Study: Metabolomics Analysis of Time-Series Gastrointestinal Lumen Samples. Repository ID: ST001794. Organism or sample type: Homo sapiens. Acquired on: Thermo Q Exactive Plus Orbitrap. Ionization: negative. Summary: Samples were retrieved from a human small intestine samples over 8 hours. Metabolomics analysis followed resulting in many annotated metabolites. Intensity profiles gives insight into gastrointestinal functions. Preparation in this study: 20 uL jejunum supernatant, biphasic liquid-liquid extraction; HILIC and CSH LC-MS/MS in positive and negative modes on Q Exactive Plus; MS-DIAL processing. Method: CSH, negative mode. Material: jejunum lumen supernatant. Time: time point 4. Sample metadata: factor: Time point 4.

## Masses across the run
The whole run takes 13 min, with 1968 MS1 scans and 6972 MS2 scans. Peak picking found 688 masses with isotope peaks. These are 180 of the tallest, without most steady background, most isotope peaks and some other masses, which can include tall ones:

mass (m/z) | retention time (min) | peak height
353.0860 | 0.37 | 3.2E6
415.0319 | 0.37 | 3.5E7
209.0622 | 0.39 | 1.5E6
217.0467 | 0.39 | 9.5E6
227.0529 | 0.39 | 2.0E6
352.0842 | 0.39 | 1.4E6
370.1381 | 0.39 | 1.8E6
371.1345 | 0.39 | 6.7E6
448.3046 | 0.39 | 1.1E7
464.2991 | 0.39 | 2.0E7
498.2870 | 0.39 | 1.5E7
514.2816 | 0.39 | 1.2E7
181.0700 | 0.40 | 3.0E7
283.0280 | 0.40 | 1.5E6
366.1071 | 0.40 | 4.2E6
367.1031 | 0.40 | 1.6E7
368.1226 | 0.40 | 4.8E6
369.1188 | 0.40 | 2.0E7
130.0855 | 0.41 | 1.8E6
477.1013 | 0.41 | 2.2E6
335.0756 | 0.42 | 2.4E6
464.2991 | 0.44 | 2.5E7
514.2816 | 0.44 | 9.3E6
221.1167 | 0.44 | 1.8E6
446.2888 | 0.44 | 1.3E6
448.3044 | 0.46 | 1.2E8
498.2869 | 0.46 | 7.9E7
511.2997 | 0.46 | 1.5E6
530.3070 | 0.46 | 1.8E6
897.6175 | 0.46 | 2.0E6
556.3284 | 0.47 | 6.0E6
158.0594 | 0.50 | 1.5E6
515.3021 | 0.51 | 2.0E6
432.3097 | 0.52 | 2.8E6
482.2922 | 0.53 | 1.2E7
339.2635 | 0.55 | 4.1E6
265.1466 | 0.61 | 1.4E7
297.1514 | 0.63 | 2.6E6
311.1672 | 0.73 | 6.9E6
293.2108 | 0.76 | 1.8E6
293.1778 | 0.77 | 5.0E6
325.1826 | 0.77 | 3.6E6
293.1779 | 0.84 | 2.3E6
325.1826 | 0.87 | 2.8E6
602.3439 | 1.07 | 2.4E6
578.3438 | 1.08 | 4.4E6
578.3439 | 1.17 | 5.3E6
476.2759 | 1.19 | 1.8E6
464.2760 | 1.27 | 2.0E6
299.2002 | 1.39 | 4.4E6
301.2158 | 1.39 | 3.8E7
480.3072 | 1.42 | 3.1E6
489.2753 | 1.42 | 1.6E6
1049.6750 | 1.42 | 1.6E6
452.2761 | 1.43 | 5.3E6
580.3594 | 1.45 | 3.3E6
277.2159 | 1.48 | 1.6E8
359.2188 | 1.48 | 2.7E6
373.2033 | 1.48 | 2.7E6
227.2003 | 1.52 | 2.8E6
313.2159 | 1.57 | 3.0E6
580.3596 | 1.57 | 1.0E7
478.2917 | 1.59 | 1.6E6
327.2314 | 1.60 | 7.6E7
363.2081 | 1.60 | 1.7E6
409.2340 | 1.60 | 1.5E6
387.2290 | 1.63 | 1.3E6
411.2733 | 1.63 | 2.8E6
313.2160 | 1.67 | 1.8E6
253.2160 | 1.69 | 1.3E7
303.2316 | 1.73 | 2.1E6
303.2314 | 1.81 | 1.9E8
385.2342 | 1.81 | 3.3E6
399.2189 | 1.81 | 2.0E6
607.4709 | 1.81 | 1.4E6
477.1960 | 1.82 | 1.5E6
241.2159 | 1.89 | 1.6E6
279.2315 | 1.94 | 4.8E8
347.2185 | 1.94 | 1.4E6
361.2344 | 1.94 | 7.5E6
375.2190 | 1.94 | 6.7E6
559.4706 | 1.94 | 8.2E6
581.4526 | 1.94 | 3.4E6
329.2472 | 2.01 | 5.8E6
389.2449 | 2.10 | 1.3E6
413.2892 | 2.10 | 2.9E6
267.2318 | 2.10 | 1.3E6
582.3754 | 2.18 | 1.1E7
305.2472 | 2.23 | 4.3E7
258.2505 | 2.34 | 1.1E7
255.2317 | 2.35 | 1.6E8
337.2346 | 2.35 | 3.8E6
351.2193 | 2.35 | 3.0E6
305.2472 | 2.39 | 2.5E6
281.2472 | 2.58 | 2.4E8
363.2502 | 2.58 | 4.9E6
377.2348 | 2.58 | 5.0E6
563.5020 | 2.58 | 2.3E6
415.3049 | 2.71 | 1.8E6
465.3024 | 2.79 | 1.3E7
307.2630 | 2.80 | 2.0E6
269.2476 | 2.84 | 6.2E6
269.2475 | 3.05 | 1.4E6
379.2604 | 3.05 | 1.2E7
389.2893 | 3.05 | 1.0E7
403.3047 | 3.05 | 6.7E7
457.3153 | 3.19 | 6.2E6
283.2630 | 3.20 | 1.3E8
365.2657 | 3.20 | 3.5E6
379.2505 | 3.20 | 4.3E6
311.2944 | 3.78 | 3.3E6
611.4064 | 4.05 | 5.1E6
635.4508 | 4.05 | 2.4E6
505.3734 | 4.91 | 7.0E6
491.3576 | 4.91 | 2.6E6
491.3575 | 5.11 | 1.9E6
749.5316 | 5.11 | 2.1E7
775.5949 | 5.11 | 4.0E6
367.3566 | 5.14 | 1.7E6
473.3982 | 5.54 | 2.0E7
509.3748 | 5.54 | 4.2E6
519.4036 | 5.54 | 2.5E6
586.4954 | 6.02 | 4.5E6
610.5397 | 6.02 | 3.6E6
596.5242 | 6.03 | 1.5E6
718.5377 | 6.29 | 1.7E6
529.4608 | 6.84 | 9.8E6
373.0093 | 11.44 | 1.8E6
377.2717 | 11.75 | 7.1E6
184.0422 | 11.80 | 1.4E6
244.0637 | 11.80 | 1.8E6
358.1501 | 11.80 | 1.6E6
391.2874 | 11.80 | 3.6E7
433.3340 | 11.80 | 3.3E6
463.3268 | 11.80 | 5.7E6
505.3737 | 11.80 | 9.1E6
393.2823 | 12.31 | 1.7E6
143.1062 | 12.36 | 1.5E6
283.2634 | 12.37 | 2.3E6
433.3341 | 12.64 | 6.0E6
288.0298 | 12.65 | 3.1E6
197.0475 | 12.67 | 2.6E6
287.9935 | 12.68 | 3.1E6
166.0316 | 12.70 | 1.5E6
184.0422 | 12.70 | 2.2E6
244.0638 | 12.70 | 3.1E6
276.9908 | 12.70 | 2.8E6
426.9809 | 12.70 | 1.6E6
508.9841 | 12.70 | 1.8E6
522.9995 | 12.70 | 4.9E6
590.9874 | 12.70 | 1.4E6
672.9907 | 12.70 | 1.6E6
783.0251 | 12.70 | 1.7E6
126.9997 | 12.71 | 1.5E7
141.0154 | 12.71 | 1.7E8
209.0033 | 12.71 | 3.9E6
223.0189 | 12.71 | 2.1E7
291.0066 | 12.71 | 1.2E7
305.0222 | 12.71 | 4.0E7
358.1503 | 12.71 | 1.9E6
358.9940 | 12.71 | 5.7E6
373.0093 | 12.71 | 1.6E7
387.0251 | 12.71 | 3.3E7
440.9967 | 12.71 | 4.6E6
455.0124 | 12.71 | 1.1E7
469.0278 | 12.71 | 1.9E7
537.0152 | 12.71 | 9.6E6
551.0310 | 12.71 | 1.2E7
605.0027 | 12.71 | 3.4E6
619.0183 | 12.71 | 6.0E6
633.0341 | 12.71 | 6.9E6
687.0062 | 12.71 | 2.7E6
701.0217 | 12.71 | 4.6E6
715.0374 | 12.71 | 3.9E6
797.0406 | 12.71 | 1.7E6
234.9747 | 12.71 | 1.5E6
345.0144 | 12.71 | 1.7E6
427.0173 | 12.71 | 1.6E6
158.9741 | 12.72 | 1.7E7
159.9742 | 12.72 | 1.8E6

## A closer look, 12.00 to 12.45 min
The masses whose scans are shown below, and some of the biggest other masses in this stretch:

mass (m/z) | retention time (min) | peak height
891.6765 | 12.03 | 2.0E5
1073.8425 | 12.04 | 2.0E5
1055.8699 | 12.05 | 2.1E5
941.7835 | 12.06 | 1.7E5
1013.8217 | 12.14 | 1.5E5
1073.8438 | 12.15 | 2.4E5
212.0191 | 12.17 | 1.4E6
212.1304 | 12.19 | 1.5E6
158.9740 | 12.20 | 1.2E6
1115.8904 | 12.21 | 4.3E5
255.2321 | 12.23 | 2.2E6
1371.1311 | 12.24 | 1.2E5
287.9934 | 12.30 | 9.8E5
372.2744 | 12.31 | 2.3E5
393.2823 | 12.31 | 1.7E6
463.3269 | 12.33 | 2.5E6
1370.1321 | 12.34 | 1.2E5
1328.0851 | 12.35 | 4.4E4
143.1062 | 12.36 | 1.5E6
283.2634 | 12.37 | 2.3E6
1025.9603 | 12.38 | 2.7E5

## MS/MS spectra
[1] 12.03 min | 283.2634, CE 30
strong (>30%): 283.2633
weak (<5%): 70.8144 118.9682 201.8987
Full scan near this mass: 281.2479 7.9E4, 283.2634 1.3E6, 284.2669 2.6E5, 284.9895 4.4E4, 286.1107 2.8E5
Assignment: Composition C18H35O2-; not identified further. This scan alone may not settle the call.

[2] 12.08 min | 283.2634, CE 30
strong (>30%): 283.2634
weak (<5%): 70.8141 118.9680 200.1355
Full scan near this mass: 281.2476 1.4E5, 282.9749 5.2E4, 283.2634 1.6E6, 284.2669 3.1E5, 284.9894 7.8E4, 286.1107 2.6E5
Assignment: Composition C18H35O2-; not identified further. This scan alone may not settle the call.

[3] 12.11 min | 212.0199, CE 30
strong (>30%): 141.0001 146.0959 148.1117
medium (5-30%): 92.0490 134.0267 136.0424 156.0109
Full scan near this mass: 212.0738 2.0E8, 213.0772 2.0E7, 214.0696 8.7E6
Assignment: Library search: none. No formula scored well. The spectrum may be mixed.

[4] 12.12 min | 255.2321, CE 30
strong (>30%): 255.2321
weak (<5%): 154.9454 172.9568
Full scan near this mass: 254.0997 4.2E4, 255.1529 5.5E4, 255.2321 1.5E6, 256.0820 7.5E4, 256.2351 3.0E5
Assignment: Ion formula probably C16H31O2-.

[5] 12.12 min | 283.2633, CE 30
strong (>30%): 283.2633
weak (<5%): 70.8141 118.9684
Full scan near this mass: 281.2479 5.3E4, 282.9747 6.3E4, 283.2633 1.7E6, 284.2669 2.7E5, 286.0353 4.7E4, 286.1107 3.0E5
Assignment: Composition C18H35O2-; not identified further. This scan alone may not settle the call.

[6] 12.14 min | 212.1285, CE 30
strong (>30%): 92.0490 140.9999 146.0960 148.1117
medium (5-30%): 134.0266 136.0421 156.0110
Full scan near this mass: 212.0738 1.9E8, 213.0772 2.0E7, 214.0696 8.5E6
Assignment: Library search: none. No formula scored well. Neutral losses: CH2O2 + H2O to 148.1117. The spectrum may be mixed.

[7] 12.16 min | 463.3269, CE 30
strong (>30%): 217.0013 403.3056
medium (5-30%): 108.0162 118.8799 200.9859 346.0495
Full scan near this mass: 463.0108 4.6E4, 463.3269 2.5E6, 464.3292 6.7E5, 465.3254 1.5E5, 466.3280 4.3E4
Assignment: Ion formula probably C24H47O8-. This scan alone may not settle the call. Much of the strong signal is not assigned to this ion.

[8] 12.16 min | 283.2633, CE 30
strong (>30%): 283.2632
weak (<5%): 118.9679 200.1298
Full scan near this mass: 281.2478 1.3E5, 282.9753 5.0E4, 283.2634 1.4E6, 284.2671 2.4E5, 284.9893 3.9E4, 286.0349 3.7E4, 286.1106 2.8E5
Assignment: Composition C18H35O2-; not identified further. This scan alone may not settle the call.

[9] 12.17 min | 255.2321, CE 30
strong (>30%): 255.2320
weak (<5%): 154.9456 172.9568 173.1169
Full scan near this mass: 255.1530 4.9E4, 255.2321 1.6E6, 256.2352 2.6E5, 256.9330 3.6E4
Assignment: Ion formula probably C16H31O2-.

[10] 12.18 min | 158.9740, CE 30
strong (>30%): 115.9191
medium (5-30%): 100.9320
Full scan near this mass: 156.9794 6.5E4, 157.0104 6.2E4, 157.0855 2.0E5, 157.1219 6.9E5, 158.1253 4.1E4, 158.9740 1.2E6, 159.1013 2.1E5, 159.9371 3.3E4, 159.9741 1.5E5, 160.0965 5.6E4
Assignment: Likely inorganic or metal-containing ion. (p = 0.80)

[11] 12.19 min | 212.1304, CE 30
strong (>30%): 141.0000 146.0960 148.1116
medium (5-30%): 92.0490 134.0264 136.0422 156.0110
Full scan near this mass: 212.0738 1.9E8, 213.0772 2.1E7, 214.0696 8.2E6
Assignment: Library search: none. No formula scored well. The spectrum may be mixed.

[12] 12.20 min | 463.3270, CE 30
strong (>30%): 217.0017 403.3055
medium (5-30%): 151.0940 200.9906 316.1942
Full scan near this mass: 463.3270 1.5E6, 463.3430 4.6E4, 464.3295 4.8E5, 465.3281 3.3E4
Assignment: Ion formula probably C24H47O8-. This scan alone may not settle the call. (p = 0.82).
Peaks: m/z 403.3055 C22H43O6- (C2H4O2 lost)
Possible structures for C22H44O6 [M+CH3COO]- (probability): 17% 2-hexadecoxy-6-(hydroxymethyl)oxane-3,4,5-triol, CCCCCCCCCCCCCCCCOC1OC(CO)C(O)C(O)C1O; 83% none of these

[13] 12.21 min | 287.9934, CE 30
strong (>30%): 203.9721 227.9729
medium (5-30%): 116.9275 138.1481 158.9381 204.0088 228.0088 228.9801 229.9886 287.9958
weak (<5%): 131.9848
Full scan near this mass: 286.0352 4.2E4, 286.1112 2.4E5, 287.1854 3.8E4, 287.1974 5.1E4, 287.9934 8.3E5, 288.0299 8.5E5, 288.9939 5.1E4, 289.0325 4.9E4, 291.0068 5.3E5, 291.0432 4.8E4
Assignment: Likely inorganic or metal-containing ion. (p = 0.80) The spectrum may be mixed.

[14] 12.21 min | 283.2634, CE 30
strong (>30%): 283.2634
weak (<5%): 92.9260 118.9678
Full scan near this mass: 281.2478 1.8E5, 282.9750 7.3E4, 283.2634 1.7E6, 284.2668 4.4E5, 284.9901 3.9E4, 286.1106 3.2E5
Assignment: Composition C18H35O2-; not identified further.

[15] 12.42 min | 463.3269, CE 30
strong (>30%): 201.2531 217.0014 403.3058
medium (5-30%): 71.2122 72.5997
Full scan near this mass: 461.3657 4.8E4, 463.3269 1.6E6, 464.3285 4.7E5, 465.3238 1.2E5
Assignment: Ion formula probably C24H47O8-. This scan alone may not settle the call. Much of the strong signal is not assigned to this ion.

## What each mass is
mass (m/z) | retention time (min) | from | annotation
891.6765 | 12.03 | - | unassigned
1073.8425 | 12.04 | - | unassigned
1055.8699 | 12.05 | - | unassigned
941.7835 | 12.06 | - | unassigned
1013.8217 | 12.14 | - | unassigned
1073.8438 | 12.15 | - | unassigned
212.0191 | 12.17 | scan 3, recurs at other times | unassigned (perhaps background, or a peak's tail)
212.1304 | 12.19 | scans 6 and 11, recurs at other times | unassigned (perhaps background, or a peak's tail)
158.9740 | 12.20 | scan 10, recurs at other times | probably an inorganic or metal-containing ion (perhaps background, or a peak's tail)
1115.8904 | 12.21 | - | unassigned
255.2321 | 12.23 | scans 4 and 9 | tentatively C16H31O2-
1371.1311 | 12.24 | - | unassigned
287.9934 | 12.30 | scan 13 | probably an inorganic or metal-containing ion
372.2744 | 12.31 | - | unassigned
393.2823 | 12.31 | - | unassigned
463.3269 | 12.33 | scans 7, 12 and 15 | tentatively C24H47O8- (the spectrum may be mixed)
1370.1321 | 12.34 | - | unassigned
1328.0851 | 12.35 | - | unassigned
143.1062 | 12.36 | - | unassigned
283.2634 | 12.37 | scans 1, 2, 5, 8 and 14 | probably C18H35O2-
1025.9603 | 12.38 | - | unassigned